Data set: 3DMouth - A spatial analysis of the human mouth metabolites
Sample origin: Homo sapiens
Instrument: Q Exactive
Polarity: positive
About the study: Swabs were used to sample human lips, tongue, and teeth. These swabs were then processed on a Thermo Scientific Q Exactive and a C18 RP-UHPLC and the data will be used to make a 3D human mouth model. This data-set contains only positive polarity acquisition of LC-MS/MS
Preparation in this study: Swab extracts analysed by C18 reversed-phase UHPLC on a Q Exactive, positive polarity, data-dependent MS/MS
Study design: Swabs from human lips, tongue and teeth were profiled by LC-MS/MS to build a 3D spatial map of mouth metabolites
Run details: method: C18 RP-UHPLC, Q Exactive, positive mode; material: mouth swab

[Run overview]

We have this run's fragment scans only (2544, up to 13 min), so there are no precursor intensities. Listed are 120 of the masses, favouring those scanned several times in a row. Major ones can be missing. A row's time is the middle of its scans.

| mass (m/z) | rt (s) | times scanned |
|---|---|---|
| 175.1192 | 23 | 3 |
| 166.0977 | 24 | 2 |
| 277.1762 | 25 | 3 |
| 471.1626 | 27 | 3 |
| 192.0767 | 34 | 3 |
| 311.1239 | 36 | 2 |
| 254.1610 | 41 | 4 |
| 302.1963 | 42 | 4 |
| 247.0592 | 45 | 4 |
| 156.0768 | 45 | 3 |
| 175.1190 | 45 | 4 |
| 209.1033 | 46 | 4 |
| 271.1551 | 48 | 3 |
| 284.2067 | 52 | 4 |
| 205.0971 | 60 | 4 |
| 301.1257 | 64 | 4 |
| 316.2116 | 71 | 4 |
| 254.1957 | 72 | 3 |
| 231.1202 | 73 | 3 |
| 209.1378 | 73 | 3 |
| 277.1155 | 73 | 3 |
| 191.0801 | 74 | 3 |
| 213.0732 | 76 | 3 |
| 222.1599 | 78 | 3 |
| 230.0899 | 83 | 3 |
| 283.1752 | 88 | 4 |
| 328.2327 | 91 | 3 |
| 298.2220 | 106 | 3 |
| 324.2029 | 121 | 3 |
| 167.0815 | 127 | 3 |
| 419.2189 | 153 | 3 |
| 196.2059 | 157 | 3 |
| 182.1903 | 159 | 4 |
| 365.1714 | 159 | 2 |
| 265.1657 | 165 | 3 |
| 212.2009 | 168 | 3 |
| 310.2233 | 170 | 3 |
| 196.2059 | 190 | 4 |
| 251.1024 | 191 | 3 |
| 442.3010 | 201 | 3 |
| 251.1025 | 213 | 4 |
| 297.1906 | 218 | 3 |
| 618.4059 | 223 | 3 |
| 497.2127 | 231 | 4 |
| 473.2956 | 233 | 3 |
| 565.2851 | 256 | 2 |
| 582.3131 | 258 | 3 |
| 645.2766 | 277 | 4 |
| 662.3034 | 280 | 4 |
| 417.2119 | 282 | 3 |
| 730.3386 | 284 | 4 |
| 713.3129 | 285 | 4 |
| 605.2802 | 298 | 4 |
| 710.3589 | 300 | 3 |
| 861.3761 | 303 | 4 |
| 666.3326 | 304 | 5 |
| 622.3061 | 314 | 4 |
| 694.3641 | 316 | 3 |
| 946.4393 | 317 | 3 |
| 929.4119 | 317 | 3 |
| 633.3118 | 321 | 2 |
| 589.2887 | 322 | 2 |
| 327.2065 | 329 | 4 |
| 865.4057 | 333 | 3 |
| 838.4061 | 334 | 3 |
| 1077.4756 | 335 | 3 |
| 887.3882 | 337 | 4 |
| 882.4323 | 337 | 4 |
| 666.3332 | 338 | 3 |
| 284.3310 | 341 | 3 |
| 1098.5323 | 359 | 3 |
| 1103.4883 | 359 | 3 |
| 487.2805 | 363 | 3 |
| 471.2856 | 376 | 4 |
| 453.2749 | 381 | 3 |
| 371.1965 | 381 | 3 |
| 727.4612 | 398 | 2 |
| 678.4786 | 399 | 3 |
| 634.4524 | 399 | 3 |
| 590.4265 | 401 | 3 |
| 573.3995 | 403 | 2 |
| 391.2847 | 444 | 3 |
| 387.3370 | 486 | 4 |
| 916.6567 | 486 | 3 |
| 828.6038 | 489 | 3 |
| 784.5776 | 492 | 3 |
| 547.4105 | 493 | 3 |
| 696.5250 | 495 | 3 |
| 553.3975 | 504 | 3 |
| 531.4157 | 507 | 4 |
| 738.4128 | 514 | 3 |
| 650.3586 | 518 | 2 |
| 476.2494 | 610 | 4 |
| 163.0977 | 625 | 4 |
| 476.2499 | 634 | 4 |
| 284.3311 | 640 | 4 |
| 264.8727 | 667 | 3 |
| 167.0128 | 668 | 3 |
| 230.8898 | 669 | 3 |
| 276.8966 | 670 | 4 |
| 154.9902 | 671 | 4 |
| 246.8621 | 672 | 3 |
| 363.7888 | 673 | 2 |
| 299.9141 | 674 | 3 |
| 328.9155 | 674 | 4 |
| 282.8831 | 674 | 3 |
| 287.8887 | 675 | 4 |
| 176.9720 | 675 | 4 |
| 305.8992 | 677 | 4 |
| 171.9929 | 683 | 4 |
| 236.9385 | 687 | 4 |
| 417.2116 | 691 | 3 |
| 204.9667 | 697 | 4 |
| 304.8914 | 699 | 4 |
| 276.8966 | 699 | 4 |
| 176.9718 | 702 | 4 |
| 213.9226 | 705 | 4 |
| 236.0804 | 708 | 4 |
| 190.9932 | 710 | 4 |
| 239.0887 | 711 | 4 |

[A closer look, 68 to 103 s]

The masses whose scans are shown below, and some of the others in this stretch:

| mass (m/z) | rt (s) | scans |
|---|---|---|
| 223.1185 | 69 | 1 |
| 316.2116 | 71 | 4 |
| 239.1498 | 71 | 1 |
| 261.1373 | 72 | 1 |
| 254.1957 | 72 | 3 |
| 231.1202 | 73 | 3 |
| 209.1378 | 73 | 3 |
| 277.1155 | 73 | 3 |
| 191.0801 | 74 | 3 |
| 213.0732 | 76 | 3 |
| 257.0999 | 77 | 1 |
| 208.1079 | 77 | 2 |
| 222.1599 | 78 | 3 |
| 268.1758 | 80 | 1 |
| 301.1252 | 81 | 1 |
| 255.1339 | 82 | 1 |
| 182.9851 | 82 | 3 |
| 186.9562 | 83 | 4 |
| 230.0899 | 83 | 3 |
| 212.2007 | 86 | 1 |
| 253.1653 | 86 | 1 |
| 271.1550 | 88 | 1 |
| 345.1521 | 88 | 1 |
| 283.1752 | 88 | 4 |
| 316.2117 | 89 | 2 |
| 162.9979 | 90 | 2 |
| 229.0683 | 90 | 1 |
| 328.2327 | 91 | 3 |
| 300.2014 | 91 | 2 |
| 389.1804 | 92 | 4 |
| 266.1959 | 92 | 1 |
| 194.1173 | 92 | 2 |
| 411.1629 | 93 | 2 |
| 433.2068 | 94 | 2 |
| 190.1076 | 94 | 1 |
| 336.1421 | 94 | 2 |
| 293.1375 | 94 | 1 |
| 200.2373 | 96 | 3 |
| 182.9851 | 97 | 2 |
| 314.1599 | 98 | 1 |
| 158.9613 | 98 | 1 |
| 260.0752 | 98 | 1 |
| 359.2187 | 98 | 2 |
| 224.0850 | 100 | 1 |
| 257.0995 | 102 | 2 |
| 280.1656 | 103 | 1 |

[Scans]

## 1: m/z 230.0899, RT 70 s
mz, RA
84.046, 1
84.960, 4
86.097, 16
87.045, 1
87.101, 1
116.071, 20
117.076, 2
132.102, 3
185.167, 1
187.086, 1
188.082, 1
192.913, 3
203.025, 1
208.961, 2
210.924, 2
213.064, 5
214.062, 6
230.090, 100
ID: Best ion formula, uncertain: C10H13N3NaO2+. This ion alone may not settle the call.

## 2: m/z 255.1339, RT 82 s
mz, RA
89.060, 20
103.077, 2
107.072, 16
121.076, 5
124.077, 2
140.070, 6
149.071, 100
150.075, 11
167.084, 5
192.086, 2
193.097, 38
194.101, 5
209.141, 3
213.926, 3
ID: Tentatively Cc1ccc(NC(=O)OCCOCCO)cc1N or a related isomer (C12H18N2O4, [M+H]+). Likely class: Benzene and substituted derivatives.
Annotated peaks:
  193.097 C10H13N2O2+ (C2H6O2 lost)
  149.071 C8H9N2O+
  140.070 C7H10NO2+
  121.076 C7H9N2+
  89.060 C4H9O2+
Possible structures for C12H18N2O4 [M+H]+ (probability):
  Cc1ccc(NC(=O)OCCOCCO)cc1N 39%
  Cc1ccc(N)cc1NC(=O)OCCOCCO 21%
  Cc1c(N)cccc1NC(=O)OCCOCCO 15%
  none of these 25%

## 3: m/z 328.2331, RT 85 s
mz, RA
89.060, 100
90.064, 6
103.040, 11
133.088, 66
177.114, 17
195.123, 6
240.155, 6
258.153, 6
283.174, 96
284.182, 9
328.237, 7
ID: Ion C14H34NO7+, likely [M+NH4]+ of C14H30O7; structure open. Likely class: Organooxygen compounds. This scan alone may not settle the call.
Annotated peaks:
  328.237 C14H34NO7+ (precursor)
  283.174 C12H27O7+ (C2H7N lost)
  195.123 C8H19O5+
  103.040 C4H7O3+
  89.060 C4H9O2+
Possible structures for C14H30O7 [M+NH4]+ (probability):
  CCOCCOCCOCCOCCOCCOCCO 31%
  CCC(O)COCCOCCOCCOCCOCCO 3%
  none of these 66%

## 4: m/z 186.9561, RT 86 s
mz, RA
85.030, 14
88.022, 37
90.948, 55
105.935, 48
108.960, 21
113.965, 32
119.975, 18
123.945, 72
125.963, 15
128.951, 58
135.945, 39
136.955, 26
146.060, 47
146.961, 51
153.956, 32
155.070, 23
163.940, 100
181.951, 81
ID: Likely inorganic or metal-containing ion.

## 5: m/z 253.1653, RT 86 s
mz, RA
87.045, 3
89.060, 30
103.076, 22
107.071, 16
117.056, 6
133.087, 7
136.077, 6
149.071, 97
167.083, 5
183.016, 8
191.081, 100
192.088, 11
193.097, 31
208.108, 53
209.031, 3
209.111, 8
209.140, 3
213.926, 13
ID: Best ion formula, uncertain: C11H25O6+. This scan alone may not settle the call. Some main peaks are unassigned, so the spectrum may be mixed.

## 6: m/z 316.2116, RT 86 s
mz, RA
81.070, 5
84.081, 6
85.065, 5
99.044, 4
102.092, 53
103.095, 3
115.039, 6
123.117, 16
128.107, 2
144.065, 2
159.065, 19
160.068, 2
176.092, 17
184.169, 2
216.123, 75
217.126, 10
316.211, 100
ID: [M+H]+ of C16H29NO5; best candidate, uncertain: COC(=O)CCC(=O)OCCN1C(C)(C)CC(O)CC1(C)C.
Annotated peaks:
  316.211 C16H30NO5+ (precursor)
  216.123 C10H18NO4+
  176.092 C7H14NO4+
  159.065 C7H11O4+
  123.117 C9H15+
  115.039 C5H7O3+
  102.092 C5H12NO+
  99.044 C5H7O2+
  85.065 C5H9O+
  84.081 C5H10N+
  81.070 C6H9+
Possible structures for C16H29NO5 [M+H]+ (probability):
  COC(=O)CCC(=O)OCCN1C(C)(C)CC(O)CC1(C)C 64%
  C=C(CC(=O)OC)OOCCN1C(C)(C)CC(O)CC1(C)C 6%
  COC(=O)CCC(=O)OCCN1C(C)(C)CCC(O)C1(C)C 3%
  none of these 27%

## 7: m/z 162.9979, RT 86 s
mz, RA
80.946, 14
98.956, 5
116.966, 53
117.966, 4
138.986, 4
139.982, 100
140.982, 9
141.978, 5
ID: Likely inorganic or metal-containing ion.

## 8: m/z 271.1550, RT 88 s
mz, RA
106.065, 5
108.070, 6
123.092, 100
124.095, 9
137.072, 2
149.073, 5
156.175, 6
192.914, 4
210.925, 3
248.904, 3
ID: Best ion formula, uncertain: C15H19N4O+.
Annotated peaks:
  123.092 C7H11N2+
  106.065 C7H8N+
Possible structures for C15H18N4O [M+H]+ (probability):
  1,3-bis(5-amino-2-methylphenyl)urea, Cc1ccc(N)cc1NC(=O)Nc1cc(N)ccc1C 23%
  1,3-bis(3-amino-4-methylphenyl)urea, Cc1ccc(NC(=O)Nc2ccc(C)c(N)c2)cc1N 7%
  none of these 70%

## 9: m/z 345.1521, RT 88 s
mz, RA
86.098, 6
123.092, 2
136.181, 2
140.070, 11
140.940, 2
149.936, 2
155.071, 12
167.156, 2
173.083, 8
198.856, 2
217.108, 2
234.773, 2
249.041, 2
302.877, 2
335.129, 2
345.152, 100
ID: By mass alone: 123.092 C7H11N2+.

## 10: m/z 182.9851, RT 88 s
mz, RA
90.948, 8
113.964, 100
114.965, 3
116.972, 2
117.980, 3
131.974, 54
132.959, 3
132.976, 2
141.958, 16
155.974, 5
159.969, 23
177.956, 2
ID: Likely inorganic or metal-containing ion.

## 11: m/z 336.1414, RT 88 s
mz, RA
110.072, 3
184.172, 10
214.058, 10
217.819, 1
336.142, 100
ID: Best ion formula, uncertain: C16H19N5NaO2+. This scan alone may not settle the call.
Annotated peaks:
  336.142 C16H19N5NaO2+ (precursor)
  214.058 C9H9N3NaO2+

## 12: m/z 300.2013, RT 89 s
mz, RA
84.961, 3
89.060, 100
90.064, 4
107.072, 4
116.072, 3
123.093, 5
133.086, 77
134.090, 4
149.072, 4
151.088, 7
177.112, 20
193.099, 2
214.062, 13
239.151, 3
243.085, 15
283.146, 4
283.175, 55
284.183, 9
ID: [M+NH4]+ of C12H26O7, probably Hexaethylene glycol, OCCOCCOCCOCCOCCOCCO. This scan alone may not settle the call.
Annotated peaks:
  283.175 C12H27O7+ (NH3 lost)
  89.060 C4H9O2+
Possible structures for C12H26O7 [M+NH4]+ (probability):
  Hexaethylene glycol, OCCOCCOCCOCCOCCOCCO 74%
  none of these 26%

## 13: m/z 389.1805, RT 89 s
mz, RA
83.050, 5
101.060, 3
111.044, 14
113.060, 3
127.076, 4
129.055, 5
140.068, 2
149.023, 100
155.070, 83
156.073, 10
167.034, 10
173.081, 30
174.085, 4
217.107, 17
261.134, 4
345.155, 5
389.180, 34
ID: [M+H]+ of C18H28O9; best candidate, uncertain: 1,4,7,14,17-pentaoxacyclotricosane-8,13,18,23-tetrone, O=C1CCCCC(=O)OCCOC(=O)CCCCC(=O)OCCOCCO1.
Annotated peaks:
  389.180 C18H29O9+ (precursor)
  345.155 C16H25O8+ (C2H4O lost)
  217.107 C10H17O5+
  173.081 C8H13O4+
  167.034 C8H7O4+
  149.023 C8H5O3+
  129.055 C6H9O3+
  127.076 C7H11O2+
  111.044 C6H7O2+
  83.050 C5H7O+
Possible structures for C18H28O9 [M+H]+ (probability):
  1,4,7,14,17-pentaoxacyclotricosane-8,13,18,23-tetrone, O=C1CCCCC(=O)OCCOC(=O)CCCCC(=O)OCCOCCO1 65%
  none of these 35%

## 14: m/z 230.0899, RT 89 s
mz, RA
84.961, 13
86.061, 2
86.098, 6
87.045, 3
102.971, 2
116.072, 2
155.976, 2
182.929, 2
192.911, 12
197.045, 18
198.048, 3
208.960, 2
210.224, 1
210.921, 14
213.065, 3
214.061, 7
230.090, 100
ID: The ion is C10H13N3NaO2+. This ion alone may not settle the call.

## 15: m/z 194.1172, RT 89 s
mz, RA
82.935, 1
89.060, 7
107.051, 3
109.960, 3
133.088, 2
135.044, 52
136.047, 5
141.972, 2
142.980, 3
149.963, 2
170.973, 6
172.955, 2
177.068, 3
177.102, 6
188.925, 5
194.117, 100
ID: The ion is C11H16NO2+. This scan alone may not settle the call.
Annotated peaks:
  194.117 C11H16NO2+ (precursor)
  135.044 C8H7O2+ (C3H9N lost)

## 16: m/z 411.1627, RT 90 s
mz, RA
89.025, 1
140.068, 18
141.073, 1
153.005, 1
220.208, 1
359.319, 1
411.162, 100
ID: The ion is C18H28NaO9+. This ion alone may not settle the call.

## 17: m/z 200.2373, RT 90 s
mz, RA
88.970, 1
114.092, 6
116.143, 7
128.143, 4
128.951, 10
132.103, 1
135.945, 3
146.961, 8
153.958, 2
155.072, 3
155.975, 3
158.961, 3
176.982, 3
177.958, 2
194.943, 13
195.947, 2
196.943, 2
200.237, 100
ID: Best ion formula, uncertain: C13H30N+. This scan alone may not settle the call.

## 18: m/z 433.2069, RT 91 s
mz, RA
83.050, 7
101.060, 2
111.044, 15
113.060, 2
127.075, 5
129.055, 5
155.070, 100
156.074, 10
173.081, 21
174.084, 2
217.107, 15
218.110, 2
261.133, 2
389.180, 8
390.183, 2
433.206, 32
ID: [M+H]+ of C20H32O10; best candidate, uncertain: 1,4,7,14,17,20-hexaoxacyclohexacosane-8,13,21,26-tetrone, O=C1CCCCC(=O)OCCOCCOC(=O)CCCCC(=O)OCCOCCO1. Likely class: Carboxylic acids and derivatives.
Annotated peaks:
  433.206 C20H33O10+ (precursor)
  389.180 C18H29O9+ (C2H4O lost)
  217.107 C10H17O5+
  173.081 C8H13O4+
  129.055 C6H9O3+
  127.075 C7H11O2+
  111.044 C6H7O2+
  83.050 C5H7O+
Possible structures for C20H32O10 [M+H]+ (probability):
  1,4,7,14,17,20-hexaoxacyclohexacosane-8,13,21,26-tetrone, O=C1CCCCC(=O)OCCOCCOC(=O)CCCCC(=O)OCCOCCO1 67%
  none of these 33%

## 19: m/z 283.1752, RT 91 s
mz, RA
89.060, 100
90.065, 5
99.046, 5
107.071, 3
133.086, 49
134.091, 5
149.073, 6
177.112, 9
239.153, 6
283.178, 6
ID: Elutes with scan 12, and together they fit one molecule, C12H26O7, as [M+NH4]+ there and [M+H]+ here. [M+H]+ of Hexaethylene glycol (C12H26O7); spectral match. C(O)COCCOCCOCCOCCOCCO. Compound class: Organic oxygen compounds / Organooxygen compounds.
Annotated peaks:
  283.178 C12H27O7+ (precursor)
  177.112 C8H17O4+
  89.060 C4H9O2+

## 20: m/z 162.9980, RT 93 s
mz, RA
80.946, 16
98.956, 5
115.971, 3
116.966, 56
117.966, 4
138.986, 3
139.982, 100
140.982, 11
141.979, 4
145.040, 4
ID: Likely inorganic or metal-containing ion.

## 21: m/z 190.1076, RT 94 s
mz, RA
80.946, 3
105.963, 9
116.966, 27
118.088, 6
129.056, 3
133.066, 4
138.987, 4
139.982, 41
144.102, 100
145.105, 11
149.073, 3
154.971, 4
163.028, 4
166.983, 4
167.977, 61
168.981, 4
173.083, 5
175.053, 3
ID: The ion is C8H16NO4+. Some main peaks are unassigned, so the spectrum may be mixed.

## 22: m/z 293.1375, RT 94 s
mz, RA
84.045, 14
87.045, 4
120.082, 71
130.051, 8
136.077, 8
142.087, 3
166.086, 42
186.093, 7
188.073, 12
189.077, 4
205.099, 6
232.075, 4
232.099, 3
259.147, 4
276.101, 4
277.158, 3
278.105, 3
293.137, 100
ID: Best ion formula, uncertain: C15H18N4NaO+. This ion alone may not settle the call.

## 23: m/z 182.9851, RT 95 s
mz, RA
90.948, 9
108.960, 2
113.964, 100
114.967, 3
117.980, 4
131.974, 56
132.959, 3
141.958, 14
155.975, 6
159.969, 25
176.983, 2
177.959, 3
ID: Likely inorganic or metal-containing ion.

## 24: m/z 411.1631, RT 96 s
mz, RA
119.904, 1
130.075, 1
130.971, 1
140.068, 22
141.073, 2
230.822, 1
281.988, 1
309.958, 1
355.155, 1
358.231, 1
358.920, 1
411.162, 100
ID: The ion is C18H28NaO9+. This ion alone may not settle the call.

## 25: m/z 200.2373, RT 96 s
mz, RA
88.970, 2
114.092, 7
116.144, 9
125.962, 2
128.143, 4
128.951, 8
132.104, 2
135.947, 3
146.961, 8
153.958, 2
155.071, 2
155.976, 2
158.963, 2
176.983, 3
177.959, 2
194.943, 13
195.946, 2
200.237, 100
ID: Best ion formula, uncertain: C13H30N+. This scan alone may not settle the call.

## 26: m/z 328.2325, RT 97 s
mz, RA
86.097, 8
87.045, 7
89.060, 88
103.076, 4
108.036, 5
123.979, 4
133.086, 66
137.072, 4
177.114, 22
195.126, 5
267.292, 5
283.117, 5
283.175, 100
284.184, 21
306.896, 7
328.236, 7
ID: Best ion formula, uncertain: C14H34NO7+. Likely class: Organooxygen compounds.
Annotated peaks:
  328.236 C14H34NO7+ (precursor)
  283.175 C12H27O7+ (C2H7N lost)
  177.114 C11H15NO+•
  103.076 C5H11O2+
  89.060 C4H9O2+
  87.045 C4H7O2+

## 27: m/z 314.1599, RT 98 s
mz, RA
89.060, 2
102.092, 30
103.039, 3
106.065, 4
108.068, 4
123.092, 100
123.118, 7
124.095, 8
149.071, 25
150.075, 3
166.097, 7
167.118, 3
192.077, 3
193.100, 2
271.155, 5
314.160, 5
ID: Best ion formula, uncertain: C16H20N5O2+. This ion alone may not settle the call.
Annotated peaks:
  314.160 C16H20N5O2+ (precursor)
  271.155 C15H19N4O+ (HNCO lost)
  166.097 C8H12N3O+
  149.071 C8H9N2O+
  123.092 C7H11N2+
  106.065 C7H8N+
  102.092 C5H12NO+

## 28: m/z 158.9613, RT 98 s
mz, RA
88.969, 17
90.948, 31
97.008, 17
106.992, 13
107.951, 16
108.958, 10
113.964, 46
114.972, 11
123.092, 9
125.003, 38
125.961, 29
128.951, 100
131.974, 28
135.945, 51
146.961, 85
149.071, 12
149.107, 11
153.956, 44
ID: Likely inorganic or metal-containing ion.

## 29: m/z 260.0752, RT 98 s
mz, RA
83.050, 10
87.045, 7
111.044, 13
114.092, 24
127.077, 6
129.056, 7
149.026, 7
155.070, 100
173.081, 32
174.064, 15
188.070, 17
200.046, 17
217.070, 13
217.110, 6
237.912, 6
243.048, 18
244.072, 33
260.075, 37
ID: Ion C9H11N5NaO3+, likely [M+Na]+ of C9H11N5O3; structure open. This scan alone may not settle the call.
Annotated peaks:
  260.075 C9H11N5NaO3+ (precursor)
  243.048 C9H8N4NaO3+ (NH3 lost)
  217.070 C8H10N4NaO2+ (HNCO lost)
  188.070 C9H8N4O+•
  174.064 C7H9N3NaO+ (C2H2N2O2 lost)
  173.081 C7H10N4Na+ (C2HNO3 lost)
  111.044 C6H7O2+
  83.050 C5H7O+

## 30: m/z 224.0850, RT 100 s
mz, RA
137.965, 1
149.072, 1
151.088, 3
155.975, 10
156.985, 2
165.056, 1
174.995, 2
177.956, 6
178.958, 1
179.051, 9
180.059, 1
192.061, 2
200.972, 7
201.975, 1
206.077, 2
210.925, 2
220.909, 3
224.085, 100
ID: No annotation.

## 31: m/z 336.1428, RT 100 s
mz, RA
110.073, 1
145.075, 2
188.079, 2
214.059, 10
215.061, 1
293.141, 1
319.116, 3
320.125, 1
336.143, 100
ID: Ion C16H19N5NaO2+, likely [M+Na]+ of C16H19N5O2; structure open.
Annotated peaks:
  336.143 C16H19N5NaO2+ (precursor)
  319.116 C16H16N4NaO2+ (NH3 lost)
  214.059 C9H9N3NaO2+
  188.079 C8H11N3NaO+
  145.075 C9H9N2+

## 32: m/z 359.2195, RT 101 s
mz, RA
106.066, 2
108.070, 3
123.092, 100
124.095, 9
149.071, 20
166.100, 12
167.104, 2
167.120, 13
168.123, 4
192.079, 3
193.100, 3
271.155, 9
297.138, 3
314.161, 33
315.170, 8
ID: Best ion formula, uncertain: C18H27N6O2+.
Annotated peaks:
  314.161 C16H20N5O2+ (C2H7N lost)
  271.155 C15H19N4O+ (C3H8N2O lost)
  166.100 C10H14O2+•
  149.071 C8H9N2O+
  123.092 C7H11N2+

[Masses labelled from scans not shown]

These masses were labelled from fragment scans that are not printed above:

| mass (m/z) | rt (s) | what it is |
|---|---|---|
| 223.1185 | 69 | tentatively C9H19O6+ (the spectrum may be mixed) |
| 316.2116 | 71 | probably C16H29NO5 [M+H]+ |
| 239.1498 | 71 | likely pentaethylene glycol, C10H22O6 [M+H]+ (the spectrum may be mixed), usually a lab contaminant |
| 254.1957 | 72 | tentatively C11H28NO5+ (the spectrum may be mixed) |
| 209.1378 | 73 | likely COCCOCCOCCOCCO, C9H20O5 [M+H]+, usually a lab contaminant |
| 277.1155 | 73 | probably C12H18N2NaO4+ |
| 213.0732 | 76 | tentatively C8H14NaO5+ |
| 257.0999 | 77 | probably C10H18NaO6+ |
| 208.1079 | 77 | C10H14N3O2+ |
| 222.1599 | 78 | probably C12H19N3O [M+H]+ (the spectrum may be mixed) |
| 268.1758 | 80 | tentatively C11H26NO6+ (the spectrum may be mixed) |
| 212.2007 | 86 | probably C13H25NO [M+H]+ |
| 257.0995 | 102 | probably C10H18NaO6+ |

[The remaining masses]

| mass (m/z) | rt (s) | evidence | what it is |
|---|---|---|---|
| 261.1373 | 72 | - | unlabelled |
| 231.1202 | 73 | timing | probably [M+Na]+ of the molecule that gives 209.1378 (likely COCCOCCOCCOCCO), usually a lab contaminant |
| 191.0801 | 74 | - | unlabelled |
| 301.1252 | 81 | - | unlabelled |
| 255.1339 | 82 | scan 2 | tentatively Cc1ccc(NC(=O)OCCOCCO)cc1N or an isomer, C12H18N2O4 [M+H]+ |
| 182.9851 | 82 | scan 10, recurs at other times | probably an inorganic or metal-containing ion (perhaps background, or a peak's tail) |
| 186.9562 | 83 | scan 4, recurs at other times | probably an inorganic or metal-containing ion (perhaps background, or a peak's tail) |
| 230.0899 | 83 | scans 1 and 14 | tentatively C10H13N3NaO2+ |
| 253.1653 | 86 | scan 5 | tentatively C11H25O6+ (the spectrum may be mixed) |
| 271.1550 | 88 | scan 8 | tentatively C15H19N4O+ |
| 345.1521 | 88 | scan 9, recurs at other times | unlabelled (perhaps background, or a peak's tail) |
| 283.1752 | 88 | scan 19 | putatively Hexaethylene glycol, C12H26O7 [M+H]+, usually a lab contaminant |
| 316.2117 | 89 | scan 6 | tentatively COC(=O)CCC(=O)OCCN1C(C)(C)CC(O)CC1(C)C, C16H29NO5 [M+H]+, usually a lab contaminant |
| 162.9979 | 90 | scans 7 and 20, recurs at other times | probably an inorganic or metal-containing ion (perhaps background, or a peak's tail) |
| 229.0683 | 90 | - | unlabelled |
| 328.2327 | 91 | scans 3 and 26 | probably C14H30O7 [M+NH4]+, in a PEG-type series, so probably a contaminant |
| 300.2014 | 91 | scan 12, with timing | probably [M+NH4]+ of the molecule that gives 283.1752 (putatively Hexaethylene glycol), usually a lab contaminant |
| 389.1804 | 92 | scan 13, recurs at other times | tentatively 1,4,7,14,17-pentaoxacyclotricosane-8,13,18,23-tetrone, C18H28O9 [M+H]+, usually a lab contaminant (perhaps background, or a peak's tail) |
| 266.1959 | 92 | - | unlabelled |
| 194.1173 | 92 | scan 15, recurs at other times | probably C11H16NO2+ (perhaps background, or a peak's tail) |
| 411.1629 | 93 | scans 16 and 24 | probably C18H28NaO9+ |
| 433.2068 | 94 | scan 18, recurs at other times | tentatively 1,4,7,14,17,20-hexaoxacyclohexacosane-8,13,21,26-tetrone, C20H32O10 [M+H]+, usually a lab contaminant (perhaps background, or a peak's tail) |
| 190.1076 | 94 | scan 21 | probably C8H16NO4+ (the spectrum may be mixed) |
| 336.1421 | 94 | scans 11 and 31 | probably C16H19N5O2 [M+Na]+ |
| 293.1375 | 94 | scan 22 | tentatively C15H18N4NaO+ |
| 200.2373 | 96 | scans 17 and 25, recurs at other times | tentatively C13H30N+ (perhaps background, or a peak's tail) |
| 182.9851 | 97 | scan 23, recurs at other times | probably an inorganic or metal-containing ion (perhaps background, or a peak's tail) |
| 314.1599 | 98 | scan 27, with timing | probably [M+H]+ of the molecule that gives 336.1421 (C16H19N5O2) |
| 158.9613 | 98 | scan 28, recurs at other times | probably an inorganic or metal-containing ion (perhaps background, or a peak's tail) |
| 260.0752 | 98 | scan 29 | probably C9H11N5O3 [M+Na]+ |
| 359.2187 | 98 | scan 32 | tentatively C18H27N6O2+ |
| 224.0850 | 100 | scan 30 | unlabelled |
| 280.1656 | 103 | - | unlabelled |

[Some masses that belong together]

- At 73 s, 2 masses probably come from one molecule, likely COCCOCCOCCOCCO (C9H20O5), usually a lab contaminant: 209.1378 [M+H]+ and 231.1202 [M+Na]+.
- At 88 s, 2 masses probably come from one molecule, putatively Hexaethylene glycol (C12H26O7), usually a lab contaminant: 283.1752 [M+H]+ and 300.2014 [M+NH4]+.
- At 94 s, 2 masses probably come from one molecule, C16H19N5O2: 336.1421 [M+Na]+ and 314.1599 [M+H]+.